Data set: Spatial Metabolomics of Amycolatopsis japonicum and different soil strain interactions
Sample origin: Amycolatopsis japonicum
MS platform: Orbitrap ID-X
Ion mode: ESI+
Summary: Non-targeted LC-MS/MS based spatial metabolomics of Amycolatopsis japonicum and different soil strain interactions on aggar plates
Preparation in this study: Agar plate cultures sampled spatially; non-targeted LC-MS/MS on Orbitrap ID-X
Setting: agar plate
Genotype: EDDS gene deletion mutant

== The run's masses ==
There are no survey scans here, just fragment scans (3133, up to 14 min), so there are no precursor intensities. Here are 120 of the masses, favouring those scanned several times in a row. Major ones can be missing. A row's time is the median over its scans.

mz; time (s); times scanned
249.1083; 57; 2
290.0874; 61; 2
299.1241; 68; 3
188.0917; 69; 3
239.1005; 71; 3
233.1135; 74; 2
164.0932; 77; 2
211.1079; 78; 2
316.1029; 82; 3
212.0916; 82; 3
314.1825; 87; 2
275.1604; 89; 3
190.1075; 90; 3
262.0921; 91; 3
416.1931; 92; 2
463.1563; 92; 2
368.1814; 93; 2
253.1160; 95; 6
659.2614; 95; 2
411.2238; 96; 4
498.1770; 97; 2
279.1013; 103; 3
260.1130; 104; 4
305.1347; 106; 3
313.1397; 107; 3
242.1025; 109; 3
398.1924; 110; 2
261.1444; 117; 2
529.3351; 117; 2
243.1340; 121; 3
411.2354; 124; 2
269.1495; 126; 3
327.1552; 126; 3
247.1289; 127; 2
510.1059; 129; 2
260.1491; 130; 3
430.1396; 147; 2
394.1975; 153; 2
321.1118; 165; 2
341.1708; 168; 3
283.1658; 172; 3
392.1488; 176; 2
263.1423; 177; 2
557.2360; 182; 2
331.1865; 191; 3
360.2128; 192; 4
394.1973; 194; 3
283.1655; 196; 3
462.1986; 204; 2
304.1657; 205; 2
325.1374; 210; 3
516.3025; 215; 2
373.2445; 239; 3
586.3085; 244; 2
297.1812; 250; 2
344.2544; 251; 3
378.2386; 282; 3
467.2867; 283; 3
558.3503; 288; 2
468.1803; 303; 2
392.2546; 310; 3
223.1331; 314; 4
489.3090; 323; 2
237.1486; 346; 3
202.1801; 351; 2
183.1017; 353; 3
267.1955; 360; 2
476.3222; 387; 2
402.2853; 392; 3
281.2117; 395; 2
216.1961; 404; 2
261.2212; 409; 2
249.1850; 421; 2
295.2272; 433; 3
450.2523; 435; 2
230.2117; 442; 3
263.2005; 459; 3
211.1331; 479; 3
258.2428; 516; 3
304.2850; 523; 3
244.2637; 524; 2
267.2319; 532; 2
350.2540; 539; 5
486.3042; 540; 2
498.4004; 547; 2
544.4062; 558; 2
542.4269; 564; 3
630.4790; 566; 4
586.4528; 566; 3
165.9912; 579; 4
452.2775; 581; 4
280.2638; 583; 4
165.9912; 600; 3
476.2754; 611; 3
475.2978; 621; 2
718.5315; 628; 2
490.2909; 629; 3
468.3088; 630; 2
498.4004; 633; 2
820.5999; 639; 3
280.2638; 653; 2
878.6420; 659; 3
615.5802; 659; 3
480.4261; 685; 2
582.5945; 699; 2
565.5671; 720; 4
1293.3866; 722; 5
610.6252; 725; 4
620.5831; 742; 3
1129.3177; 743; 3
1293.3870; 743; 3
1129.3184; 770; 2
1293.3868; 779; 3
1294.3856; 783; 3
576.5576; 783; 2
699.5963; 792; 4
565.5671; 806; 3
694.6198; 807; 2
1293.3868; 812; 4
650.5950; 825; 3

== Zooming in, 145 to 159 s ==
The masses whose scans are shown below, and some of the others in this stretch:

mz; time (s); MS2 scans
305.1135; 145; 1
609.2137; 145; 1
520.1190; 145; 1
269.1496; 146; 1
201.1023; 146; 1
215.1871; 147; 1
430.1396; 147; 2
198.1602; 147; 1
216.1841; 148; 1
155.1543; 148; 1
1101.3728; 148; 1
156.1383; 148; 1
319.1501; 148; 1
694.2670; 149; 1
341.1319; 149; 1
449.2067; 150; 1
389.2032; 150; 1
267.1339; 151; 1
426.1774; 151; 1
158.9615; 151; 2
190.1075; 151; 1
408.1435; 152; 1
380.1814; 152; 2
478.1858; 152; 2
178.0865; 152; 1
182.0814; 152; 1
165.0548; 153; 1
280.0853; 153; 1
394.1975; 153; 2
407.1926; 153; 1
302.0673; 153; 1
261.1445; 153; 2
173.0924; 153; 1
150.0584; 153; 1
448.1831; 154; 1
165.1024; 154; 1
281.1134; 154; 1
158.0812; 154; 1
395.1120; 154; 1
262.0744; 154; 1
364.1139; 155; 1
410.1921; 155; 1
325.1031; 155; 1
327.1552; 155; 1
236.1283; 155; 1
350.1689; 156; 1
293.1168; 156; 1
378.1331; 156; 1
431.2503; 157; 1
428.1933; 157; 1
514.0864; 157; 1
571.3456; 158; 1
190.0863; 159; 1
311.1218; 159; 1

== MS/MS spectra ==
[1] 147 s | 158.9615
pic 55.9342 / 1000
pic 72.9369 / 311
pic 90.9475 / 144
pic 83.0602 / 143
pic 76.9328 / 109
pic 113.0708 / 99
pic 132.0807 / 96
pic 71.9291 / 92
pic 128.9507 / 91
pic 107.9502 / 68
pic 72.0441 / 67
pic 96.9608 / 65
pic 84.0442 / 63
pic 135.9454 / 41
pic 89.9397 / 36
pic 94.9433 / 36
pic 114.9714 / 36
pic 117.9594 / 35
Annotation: Reads as salt cluster ion.

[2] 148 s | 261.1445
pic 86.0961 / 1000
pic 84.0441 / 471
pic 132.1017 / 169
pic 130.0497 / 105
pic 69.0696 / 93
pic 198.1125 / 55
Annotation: Putatively gamma-Glutamylleucine (C11H20N2O5, [M+H]+): CC(C)CC(NC(=O)CCC(N)C(=O)O)C(=O)O No standard was run, so an isomer is possible. Compound class: Organic acids and derivatives / Carboxylic acids and derivatives.
Peaks:
84.0441 C4H6NO+ (loss of C7H15NO4)
86.0961 C5H12N+ (loss of C6H9NO5)
130.0497 C5H8NO3+ (loss of C6H13NO2)
132.1017 C6H14NO2+ (loss of C5H7NO3)
198.1125 C10H16NO3+ (loss of CH5NO2)

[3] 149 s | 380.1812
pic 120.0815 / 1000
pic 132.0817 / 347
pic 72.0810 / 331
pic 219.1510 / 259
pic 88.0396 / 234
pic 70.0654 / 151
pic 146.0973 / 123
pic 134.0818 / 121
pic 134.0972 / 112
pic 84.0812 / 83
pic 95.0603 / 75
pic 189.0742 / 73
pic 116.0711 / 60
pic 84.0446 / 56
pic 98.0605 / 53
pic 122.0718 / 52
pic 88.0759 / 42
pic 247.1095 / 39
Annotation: [M+H]+ of C18H25N3O6; a weak lead is Phe-Asp-Val, CC(C)C(NC(=O)C(CC(=O)O)NC(=O)C(N)Cc1ccccc1)C(=O)O or something close to it.
Peaks:
70.0654 C4H8N+
72.0810 C4H10N+
84.0446 C4H6NO+
84.0812 C5H10N+
88.0396 C3H6NO2+
88.0759 C4H10NO+
95.0603 C5H7N2+
98.0605 C5H8NO+
116.0711 C5H10NO2+
120.0815 C8H10N+
122.0718 C6H8N3+
134.0818 C5H12NO3+
134.0972 C9H12N+

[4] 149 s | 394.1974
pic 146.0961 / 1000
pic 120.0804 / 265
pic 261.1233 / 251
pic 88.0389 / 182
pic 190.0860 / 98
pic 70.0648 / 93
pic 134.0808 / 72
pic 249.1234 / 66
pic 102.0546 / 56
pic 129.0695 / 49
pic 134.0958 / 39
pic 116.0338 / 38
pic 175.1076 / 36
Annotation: Tentative composition C19H28N3O6+.
Peaks:
70.0648 C4H8N+
88.0389 C3H6NO2+
102.0546 C4H8NO2+
120.0804 C8H10N+
129.0695 C10H9+
134.0808 C5H12NO3+
146.0961 C10H12N+
190.0860 C11H12NO2+
249.1234 C13H17N2O3+ (loss of C6H11NO3)
261.1233 C14H17N2O3+ (loss of C5H11NO3)

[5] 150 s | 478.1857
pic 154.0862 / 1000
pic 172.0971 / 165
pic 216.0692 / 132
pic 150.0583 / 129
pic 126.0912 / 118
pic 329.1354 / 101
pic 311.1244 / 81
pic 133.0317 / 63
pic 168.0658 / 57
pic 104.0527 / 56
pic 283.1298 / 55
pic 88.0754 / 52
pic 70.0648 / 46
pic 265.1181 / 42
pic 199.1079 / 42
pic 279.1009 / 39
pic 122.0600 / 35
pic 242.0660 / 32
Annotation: By mass alone: 172.0971 C8H14NO3+, 168.0658 C8H10NO3+, 154.0862 C8H12NO2+, 126.0912 C7H12NO+, 88.0754 C4H10NO+. Tentative formulas, best first: C19H32N3O9S+, score 0.15. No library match.

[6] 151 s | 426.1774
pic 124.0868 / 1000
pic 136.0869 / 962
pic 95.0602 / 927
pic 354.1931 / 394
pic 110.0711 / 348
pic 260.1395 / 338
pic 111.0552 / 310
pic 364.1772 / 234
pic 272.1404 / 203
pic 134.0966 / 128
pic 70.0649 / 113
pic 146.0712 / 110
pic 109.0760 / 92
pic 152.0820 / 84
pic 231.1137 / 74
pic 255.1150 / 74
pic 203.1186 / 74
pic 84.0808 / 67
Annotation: C21H24N5O5+; most likely C21H23N5O5 as [M+H]+. No structure assigned.
Peaks:
70.0649 C4H8N+
84.0808 C5H10N+
95.0602 C5H7N2+
109.0760 C6H9N2+
110.0711 C5H8N3+
111.0552 C5H7N2O+
124.0868 C6H10N3+
134.0966 C9H12N+
136.0869 C7H10N3+
146.0712 C8H8N3+
152.0820 C7H10N3O+
203.1186 C12H15N2O+
260.1395 C14H18N3O2+ (loss of C7H6N2O3)
272.1404 C17H20O3+•
354.1931 C19H24N5O2+ (loss of C2O3)
364.1772 C20H22N5O2+ (loss of CH2O3)

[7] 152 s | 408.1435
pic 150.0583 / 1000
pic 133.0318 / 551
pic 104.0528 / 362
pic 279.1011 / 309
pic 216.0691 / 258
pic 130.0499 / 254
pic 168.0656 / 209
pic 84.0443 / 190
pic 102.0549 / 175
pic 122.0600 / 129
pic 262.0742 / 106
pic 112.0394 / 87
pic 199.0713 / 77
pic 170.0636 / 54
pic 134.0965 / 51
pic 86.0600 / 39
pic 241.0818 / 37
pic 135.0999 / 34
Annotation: Tentatively gamma-Glutamyl-gamma-glutamyl-methionine, CSCCC(NC(=O)CCC(NC(=O)CCC(N)C(=O)O)C(=O)O)C(=O)O (C15H25N3O8S, [M+H]+). Class: Carboxylic acids and derivatives.
Possible structures for C15H25N3O8S [M+H]+ (probability):
gamma-Glutamyl-gamma-glutamyl-methionine, CSCCC(NC(=O)CCC(NC(=O)CCC(N)C(=O)O)C(=O)O)C(=O)O: 53%
other: 47%
Peaks:
84.0443 C4H6NO+
102.0549 C4H8NO2+
104.0528 C4H10NS+
112.0394 C5H6NO2+
122.0600 C7H8NO+
130.0499 C5H8NO3+
133.0318 C5H9O2S+
134.0965 C9H12N+
150.0583 C5H12NO2S+
168.0656 C8H10NO3+
170.0636 C8H12NOS+
199.0713 C8H11N2O4+
216.0691 C9H14NO3S+ (loss of C6H12N2O5)
262.0742 C10H16NO5S+ (loss of C5H10N2O3)
279.1011 C10H19N2O5S+ (loss of C5H7NO3)

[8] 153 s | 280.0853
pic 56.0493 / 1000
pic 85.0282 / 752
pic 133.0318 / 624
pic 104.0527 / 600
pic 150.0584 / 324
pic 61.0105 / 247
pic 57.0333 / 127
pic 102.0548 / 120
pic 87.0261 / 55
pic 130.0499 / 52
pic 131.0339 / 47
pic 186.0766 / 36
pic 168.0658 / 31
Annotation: C10H18NO6S+; most likely C10H17NO6S as [M+H]+. No structure assigned. Class: Carboxylic acids and derivatives.
Possible structures for C10H17NO6S [M+H]+ (probability):
CSCCC(NC(=O)CCC(O)C(=O)O)C(=O)O (in silico): 20%
other: 80%
Peaks:
56.0493 C3H6N+
57.0333 C3H5O+
61.0105 C2H5S+
85.0282 C4H5O2+ (loss of C6H13NO4S)
87.0261 C4H7S+ (loss of C6H11NO6)
102.0548 C4H8NO2+ (loss of C6H10O4S)
104.0527 C4H10NS+ (loss of C6H8O6)
130.0499 C5H8NO3+ (loss of C5H10O3S)
131.0339 C5H7O4+ (loss of C5H11NO2S)
133.0318 C5H9O2S+ (loss of C5H9NO4)
150.0584 C5H12NO2S+ (loss of C5H6O4)

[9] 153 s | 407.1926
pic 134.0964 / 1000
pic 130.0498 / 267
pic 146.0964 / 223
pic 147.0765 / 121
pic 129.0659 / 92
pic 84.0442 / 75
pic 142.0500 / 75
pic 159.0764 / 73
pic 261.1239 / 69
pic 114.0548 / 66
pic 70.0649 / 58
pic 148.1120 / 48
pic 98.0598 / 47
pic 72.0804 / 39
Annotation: Tentative formulas, best first: C19H27N4O6+, score 0.83. The first would be C19H26N4O6 as [M+H]+. Assuming C19H27N4O6+: peaks explained: 261.1239 C14H17N2O3+, 159.0764 C6H11N2O3+, 148.1120 C10H14N+, 147.0765 C5H11N2O3+, 146.0964 C10H12N+, 142.0500 C6H8NO3+, 134.0964 C9H12N+, 130.0498 C5H8NO3+, 129.0659 C5H9N2O2+, 114.0548 C5H8NO2+, 98.0598 C5H8NO+, 84.0442 C4H6NO+, 70.0649 C4H8N+. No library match.

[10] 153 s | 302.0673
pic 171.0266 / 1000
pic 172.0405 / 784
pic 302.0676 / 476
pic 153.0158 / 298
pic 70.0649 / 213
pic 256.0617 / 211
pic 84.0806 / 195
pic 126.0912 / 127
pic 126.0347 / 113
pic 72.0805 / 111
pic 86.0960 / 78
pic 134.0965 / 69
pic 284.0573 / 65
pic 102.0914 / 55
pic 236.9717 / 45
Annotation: Elutes with scan 8, and together they fit one molecule, C10H17NO6S, as [M+H]+ there and [M+Na]+ here. The ion is then C10H17NNaO6S+.
Peaks:
70.0649 C4H8N+
72.0805 C4H10N+
84.0806 C5H10N+
86.0960 C5H12N+
102.0914 C5H12NO+ (loss of C5H5NaO5S)
126.0347 C4H9NNaS+ (loss of C6H8O6)
126.0912 C7H12NO+ (loss of C3H5NaO5S)
134.0965 C9H12N+
153.0158 C5H6NaO4+ (loss of C5H11NO2S)
171.0266 C5H8NaO5+ (loss of C5H9NOS)
172.0405 C5H11NNaO2S+ (loss of C5H6O4)
256.0617 C9H15NNaO4S+ (loss of CH2O2)
302.0676 precursor

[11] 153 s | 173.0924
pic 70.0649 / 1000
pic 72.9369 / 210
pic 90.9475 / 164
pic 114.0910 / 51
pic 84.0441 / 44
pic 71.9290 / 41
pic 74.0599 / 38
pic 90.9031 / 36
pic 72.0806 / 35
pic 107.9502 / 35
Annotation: [M+H]+ of C7H12N2O3; a weak lead is H-pro-gly-oh, O=C(O)CNC(=O)C1CCCN1 or something close to it.
Peaks:
70.0649 C4H8N+ (loss of C3H5NO3)
84.0441 C4H6NO+ (loss of C3H7NO2)
114.0910 C6H12NO+ (loss of CHNO2)

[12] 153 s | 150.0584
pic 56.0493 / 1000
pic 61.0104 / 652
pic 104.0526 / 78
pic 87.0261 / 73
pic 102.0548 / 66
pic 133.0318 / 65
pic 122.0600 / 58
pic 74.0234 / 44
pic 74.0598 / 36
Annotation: Neutral formula C5H11NO2S ([M+H]+); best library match Methionine, SMILES CSCCC(N)C(=O)O. Class: Organic acids and derivatives / Carboxylic acids and derivatives.
Peaks:
56.0493 C3H6N+ (loss of C2H6O2S)
61.0104 C2H5S+ (loss of C3H7NO2)
74.0234 C2H4NO2+ (loss of C3H8S)
74.0598 C3H8NO+ (loss of C2H4OS)
87.0261 C4H7S+ (loss of CH5NO2)
102.0548 C4H8NO2+ (loss of CH4S)
104.0526 C4H10NS+ (loss of CH2O2)
133.0318 C5H9O2S+ (loss of NH3)

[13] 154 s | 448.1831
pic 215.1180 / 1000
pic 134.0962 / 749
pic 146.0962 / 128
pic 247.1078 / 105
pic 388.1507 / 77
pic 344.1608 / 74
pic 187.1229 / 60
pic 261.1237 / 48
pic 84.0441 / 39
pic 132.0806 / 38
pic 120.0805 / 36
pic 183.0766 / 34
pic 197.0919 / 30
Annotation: By mass alone: 146.0962 C10H12N+, 134.0962 C9H12N+. No formula scored well. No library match.

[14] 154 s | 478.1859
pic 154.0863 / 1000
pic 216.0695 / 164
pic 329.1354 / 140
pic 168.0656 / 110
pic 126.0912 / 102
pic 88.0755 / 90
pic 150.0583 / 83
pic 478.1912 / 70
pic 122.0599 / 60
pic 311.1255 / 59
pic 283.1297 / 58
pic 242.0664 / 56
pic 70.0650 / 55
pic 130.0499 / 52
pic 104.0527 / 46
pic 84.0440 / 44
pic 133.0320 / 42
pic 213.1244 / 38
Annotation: By mass alone: 168.0656 C8H10NO3+, 154.0863 C8H12NO2+, 130.0499 C5H8NO3+, 126.0912 C7H12NO+, 122.0599 C7H8NO+, 88.0755 C4H10NO+, 70.0650 C4H8N+. Tentative formulas, best first: C19H32N3O9S+, score 0.13; C22H33NNaO7S+, score 0.11. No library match.

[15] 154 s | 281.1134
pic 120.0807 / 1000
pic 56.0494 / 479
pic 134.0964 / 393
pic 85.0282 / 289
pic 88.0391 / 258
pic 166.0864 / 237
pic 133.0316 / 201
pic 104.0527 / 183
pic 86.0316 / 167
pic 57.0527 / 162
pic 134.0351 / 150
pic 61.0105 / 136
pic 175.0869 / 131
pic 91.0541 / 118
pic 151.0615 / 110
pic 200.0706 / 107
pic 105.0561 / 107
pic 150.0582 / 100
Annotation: [M+H]+ of C13H16N2O5; a weak lead is Asp-Phe, NC(CC(=O)O)C(=O)NC(Cc1ccccc1)C(=O)O or something close to it. Class: Carboxylic acids and derivatives.
Peaks:
56.0494 C3H6N+
85.0282 C4H5O2+ (loss of C9H12N2O3)
88.0391 C3H6NO2+ (loss of C10H11NO3)
91.0541 C7H7+ (loss of C6H10N2O5)
120.0807 C8H10N+ (loss of C5H7NO5)
134.0964 C9H12N+ (loss of C4H5NO5)
166.0864 C9H12NO2+ (loss of C4H5NO3)
175.0869 C10H11N2O+ (loss of C3H6O4)
200.0706 C12H10NO2+

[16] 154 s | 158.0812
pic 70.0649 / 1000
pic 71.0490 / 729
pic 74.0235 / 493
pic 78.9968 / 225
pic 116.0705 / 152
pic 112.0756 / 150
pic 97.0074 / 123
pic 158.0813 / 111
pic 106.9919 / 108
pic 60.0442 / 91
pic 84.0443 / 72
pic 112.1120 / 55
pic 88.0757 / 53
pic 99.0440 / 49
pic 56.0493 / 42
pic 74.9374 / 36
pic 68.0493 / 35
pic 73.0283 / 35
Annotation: Ion formula C7H12NO3+; adduct and structure open.
Peaks:
56.0493 C3H6N+ (loss of C4H6O3)
60.0442 C2H6NO+ (loss of C5H6O2)
70.0649 C4H8N+ (loss of C3H4O3)
71.0490 C4H7O+ (loss of C3H5NO2)
74.0235 C2H4NO2+ (loss of C5H8O)
84.0443 C4H6NO+ (loss of C3H6O2)
88.0757 C4H10NO+ (loss of C3H2O2)
99.0440 C5H7O2+ (loss of C2H5NO)
112.0756 C6H10NO+ (loss of CH2O2)
116.0705 C5H10NO2+ (loss of C2H2O)
158.0813 precursor

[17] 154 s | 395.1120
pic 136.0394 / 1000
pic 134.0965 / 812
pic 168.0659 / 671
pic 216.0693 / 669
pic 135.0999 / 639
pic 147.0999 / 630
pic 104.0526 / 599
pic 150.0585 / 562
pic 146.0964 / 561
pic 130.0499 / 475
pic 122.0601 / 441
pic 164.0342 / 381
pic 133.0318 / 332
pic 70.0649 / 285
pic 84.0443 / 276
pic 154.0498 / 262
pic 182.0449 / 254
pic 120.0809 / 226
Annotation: By mass alone: 168.0659 C8H10NO3+, 154.0498 C7H8NO3+, 146.0964 C10H12N+, 134.0965 C9H12N+, 130.0499 C5H8NO3+, 122.0601 C7H8NO+, 120.0809 C8H10N+, 84.0443 C4H6NO+, 70.0649 C4H8N+. Often a marker: 120.0809 (phenylalanine immonium), 84.0443 (glutamate or glutamine fragment), 70.0649 (proline immonium); isomers are possible. Tentative formulas, best first: C14H23N2O9S+, score 0.48. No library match.

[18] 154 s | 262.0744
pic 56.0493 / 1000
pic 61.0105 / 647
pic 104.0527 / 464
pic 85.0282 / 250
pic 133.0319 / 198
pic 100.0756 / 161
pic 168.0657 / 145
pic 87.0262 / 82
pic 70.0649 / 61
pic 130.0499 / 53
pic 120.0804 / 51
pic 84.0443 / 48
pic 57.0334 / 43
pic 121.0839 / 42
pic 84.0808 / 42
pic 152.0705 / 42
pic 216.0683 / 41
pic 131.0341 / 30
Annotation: Comes out with scan 8, and together they fit one molecule, C10H17NO6S, as [M+H]+ there and [M+H-H2O]+ here. That would make the ion C10H16NO5S+.
Possible structures for C10H15NO5S [M+H]+ (probability):
CSCCC(NC(=O)C1CCC(=O)O1)C(=O)O (in silico): 5%
CSCCC(NC(=O)C1=COCCO1)C(=O)O: 5%
CSCCC(NC(=O)CCC(=O)C=O)C(=O)O (in silico): 4%
other: 86%
Peaks:
56.0493 C3H6N+
57.0334 C3H5O+
61.0105 C2H5S+
70.0649 C4H8N+ (loss of C6H8O5S)
84.0443 C4H6NO+ (loss of C6H10O4S)
84.0808 C5H10N+ (loss of C5H6O5S)
85.0282 C4H5O2+ (loss of C6H11NO3S)
87.0262 C4H7S+ (loss of C6H9NO5)
100.0756 C5H10NO+ (loss of C5H6O4S)
104.0527 C4H10NS+ (loss of C6H6O5)
120.0804 C8H10N+ (loss of C2H6O5S)
130.0499 C5H8NO3+ (loss of C5H8O2S)
133.0319 C5H9O2S+ (loss of C5H7NO3)
152.0705 C8H10NO2+ (loss of C2H6O3S)
168.0657 C8H10NO3+ (loss of C2H6O2S)
216.0683 C9H14NO3S+ (loss of CH2O2)

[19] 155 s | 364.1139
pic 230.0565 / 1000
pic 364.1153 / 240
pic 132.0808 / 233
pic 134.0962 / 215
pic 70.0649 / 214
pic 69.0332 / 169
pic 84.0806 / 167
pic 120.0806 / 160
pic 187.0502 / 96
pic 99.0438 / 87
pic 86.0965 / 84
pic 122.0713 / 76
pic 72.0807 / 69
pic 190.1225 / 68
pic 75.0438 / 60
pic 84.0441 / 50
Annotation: Likely 8-Hydroxy-5-deazaflavin, O=c1ccc2cc3c(=O)[nH]c(=O)[nH]c3n(CC(O)C(O)C(O)CO)c-2c1 (C16H17N3O7, [M+H]+).
Possible structures for C16H17N3O7 [M+H]+ (probability):
8-Hydroxy-5-deazaflavin, O=c1ccc2cc3c(=O)[nH]c(=O)[nH]c3n(CC(O)C(O)C(O)CO)c-2c1: 71%
other: 29%
Peaks:
69.0332 C4H5O+
70.0649 C4H8N+
72.0807 C4H10N+
75.0438 C3H7O2+
84.0441 C4H6NO+
84.0806 C5H10N+
86.0965 C5H12N+
99.0438 C5H7O2+
120.0806 C8H10N+
122.0713 C6H8N3+
132.0808 C9H10N+
134.0962 C9H12N+
187.0502 C10H7N2O2+ (loss of C6H11NO5)
190.1225 C12H16NO+ (loss of C4H2N2O6)
230.0565 C11H8N3O3+ (loss of C5H10O4)
364.1153 precursor

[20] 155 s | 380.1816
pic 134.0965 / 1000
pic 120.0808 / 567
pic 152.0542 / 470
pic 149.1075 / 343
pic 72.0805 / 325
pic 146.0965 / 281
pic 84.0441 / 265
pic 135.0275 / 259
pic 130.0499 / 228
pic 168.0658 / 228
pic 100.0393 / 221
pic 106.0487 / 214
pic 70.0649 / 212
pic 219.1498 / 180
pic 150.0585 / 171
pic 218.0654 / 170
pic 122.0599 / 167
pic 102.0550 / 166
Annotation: Tentative composition C18H26N3O6+.
Peaks:
70.0649 C4H8N+
72.0805 C4H10N+
84.0441 C4H6NO+
100.0393 C4H6NO2+
102.0550 C4H8NO2+
120.0808 C8H10N+
122.0599 C7H8NO+
130.0499 C5H8NO3+
134.0965 C9H12N+
146.0965 C10H12N+
149.1075 C9H13N2+
152.0542 C4H10NO5+
168.0658 C8H10NO3+
218.0654 C8H12NO6+ (loss of C10H14N2)
219.1498 C13H19N2O+ (loss of C5H7NO5)

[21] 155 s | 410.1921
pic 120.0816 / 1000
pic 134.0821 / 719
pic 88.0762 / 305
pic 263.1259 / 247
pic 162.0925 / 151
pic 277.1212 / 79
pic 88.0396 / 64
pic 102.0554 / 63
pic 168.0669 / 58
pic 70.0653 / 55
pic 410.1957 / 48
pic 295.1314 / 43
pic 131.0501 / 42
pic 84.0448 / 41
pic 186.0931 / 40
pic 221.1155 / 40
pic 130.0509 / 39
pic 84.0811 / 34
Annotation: By mass alone: 102.0554 C4H8NO2+, 88.0762 C4H10NO+, 88.0396 C3H6NO2+, 70.0653 C4H8N+. No formula scored well. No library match.

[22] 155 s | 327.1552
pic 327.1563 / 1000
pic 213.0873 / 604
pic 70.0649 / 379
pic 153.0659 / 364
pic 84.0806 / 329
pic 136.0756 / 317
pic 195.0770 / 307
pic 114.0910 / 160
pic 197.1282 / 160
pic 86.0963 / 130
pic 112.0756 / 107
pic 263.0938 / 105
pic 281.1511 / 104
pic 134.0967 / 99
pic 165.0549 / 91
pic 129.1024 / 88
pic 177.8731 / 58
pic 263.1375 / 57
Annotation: Tentative composition C15H23N2O6+.
Peaks:
70.0649 C4H8N+
84.0806 C5H10N+
86.0963 C5H12N+
112.0756 C6H10NO+
114.0910 C6H12NO+
129.1024 C6H13N2O+ (loss of C9H10O5)
134.0967 C9H12N+ (loss of C6H11NO6)
136.0756 C8H10NO+ (loss of C7H13NO5)
153.0659 C7H9N2O2+ (loss of C8H14O4)
165.0549 C9H9O3+ (loss of C6H14N2O3)
195.0770 C9H11N2O3+ (loss of C6H12O3)
197.1282 C10H17N2O2+ (loss of C5H6O4)
213.0873 C9H13N2O4+ (loss of C6H10O2)
327.1563 precursor

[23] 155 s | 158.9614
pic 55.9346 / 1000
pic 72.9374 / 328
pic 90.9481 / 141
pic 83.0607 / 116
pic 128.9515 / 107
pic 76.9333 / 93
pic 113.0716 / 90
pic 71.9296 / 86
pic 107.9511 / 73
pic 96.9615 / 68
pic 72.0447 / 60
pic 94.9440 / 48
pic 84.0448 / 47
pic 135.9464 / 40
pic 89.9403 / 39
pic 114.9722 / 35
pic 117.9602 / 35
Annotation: Reads as salt cluster ion.

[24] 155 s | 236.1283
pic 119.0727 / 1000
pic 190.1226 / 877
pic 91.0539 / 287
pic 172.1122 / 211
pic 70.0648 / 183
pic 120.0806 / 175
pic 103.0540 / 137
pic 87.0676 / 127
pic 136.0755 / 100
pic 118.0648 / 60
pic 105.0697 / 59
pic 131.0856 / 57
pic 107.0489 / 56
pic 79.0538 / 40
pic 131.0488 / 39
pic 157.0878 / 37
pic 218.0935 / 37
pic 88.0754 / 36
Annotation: C13H18NO3+; most likely C13H17NO3 as [M+H]+. No structure assigned. Class: Carboxylic acids and derivatives.
Possible structures for C13H17NO3 [M+H]+ (probability):
CC(=O)C(C)NC(Cc1ccccc1)C(=O)O (in silico): 19%
other: 81%
Peaks:
70.0648 C4H8N+ (loss of C9H10O3)
79.0538 C6H7+ (loss of C7H11NO3)
91.0539 C7H7+ (loss of C6H11NO3)
103.0540 C8H7+ (loss of C5H11NO3)
105.0697 C8H9+ (loss of C5H9NO3)
107.0489 C7H7O+ (loss of C6H11NO2)
118.0648 C8H8N+ (loss of C5H10O3)
119.0727 C8H9N+•
120.0806 C8H10N+ (loss of C5H8O3)
131.0856 C10H11+ (loss of C3H7NO3)
136.0755 C8H10NO+ (loss of C5H8O2)
172.1122 C12H14N+ (loss of CH2O2 + H2O)
190.1226 C12H16NO+ (loss of CH2O2)

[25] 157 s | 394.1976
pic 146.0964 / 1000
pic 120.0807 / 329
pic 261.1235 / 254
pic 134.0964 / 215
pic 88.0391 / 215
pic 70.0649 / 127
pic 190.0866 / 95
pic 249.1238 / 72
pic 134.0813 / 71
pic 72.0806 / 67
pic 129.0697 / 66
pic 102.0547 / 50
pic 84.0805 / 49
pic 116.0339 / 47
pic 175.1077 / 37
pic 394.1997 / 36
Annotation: Tentative composition C19H28N3O6+.
Peaks:
70.0649 C4H8N+
72.0806 C4H10N+
84.0805 C5H10N+
88.0391 C3H6NO2+
102.0547 C4H8NO2+
116.0339 C4H6NO3+
120.0807 C8H10N+
129.0697 C10H9+
134.0813 C5H12NO3+
134.0964 C9H12N+
146.0964 C10H12N+
190.0866 C11H12NO2+
249.1238 C13H17N2O3+ (loss of C6H11NO3)
261.1235 C14H17N2O3+ (loss of C5H11NO3)
394.1997 precursor

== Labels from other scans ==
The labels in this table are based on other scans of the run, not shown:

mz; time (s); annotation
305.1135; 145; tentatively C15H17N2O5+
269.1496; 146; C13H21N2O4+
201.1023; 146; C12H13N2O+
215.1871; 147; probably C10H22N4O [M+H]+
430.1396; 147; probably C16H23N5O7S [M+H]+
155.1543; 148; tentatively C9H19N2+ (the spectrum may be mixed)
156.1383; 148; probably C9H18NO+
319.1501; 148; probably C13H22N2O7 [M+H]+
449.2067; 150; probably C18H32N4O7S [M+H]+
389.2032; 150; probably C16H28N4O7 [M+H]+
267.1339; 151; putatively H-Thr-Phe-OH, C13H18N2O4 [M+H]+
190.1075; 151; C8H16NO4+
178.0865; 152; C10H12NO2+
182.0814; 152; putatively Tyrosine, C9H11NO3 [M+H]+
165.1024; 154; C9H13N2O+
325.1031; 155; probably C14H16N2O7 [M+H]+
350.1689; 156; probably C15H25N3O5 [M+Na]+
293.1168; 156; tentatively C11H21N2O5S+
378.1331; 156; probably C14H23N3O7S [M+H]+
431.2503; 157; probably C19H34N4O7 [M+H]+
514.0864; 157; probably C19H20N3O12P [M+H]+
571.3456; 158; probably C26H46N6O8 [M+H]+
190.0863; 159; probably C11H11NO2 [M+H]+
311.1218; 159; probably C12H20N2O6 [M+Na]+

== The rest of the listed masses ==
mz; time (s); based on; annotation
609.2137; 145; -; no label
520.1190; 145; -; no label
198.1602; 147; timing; probably [M+H-NH3]+ of the molecule that gives 215.1871 (C10H22N4O)
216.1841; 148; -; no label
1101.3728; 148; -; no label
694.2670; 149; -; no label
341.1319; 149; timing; probably [M+Na]+ of the molecule that gives 319.1501 (C13H22N2O7)
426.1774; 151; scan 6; probably C21H23N5O5 [M+H]+
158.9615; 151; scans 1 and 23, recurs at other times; probably a salt cluster ion (perhaps background, or a peak's tail)
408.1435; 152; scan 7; tentatively gamma-Glutamyl-gamma-glutamyl-methionine, C15H25N3O8S [M+H]+
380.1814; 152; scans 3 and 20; tentatively Phe-Asp-Val or an isomer, C18H25N3O6 [M+H]+
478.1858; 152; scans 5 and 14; no label
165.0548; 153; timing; probably [M+H-NH3]+ of the molecule that gives 182.0814 (putatively Tyrosine)
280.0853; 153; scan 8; probably C10H17NO6S [M+H]+
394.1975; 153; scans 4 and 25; tentatively C19H28N3O6+
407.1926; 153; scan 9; no label
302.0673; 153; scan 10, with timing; probably [M+Na]+ of the molecule that gives 280.0853 (C10H17NO6S)
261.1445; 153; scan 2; putatively gamma-Glutamylleucine or an isomer, C11H20N2O5 [M+H]+
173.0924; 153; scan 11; tentatively H-pro-gly-oh or an isomer, C7H12N2O3 [M+H]+
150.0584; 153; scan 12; putatively Methionine, C5H11NO2S [M+H]+
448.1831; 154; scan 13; no label
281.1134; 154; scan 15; tentatively Asp-Phe or an isomer, C13H16N2O5 [M+H]+
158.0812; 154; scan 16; C7H12NO3+
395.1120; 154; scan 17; no label
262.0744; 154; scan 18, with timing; probably [M+H-H2O]+ of the molecule that gives 280.0853 (C10H17NO6S)
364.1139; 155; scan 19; likely 8-Hydroxy-5-deazaflavin, C16H17N3O7 [M+H]+
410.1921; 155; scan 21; no label
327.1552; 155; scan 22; tentatively C15H23N2O6+
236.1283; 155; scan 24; probably C13H17NO3 [M+H]+
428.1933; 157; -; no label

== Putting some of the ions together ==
- At 147 s, 2 masses probably come from one molecule, C10H22N4O: 215.1871 [M+H]+ and 198.1602 [M+H-NH3]+.
- At 148 s, 2 masses probably come from one molecule, C13H22N2O7: 319.1501 [M+H]+ and 341.1319 [M+Na]+.
- At 152 s, 2 masses probably come from one molecule, putatively Tyrosine (C9H11NO3): 182.0814 [M+H]+ and 165.0548 [M+H-NH3]+.
- At 153 s, 3 masses probably come from one molecule, C10H17NO6S: 280.0853 [M+H]+, 302.0673 [M+Na]+ and 262.0744 [M+H-H2O]+.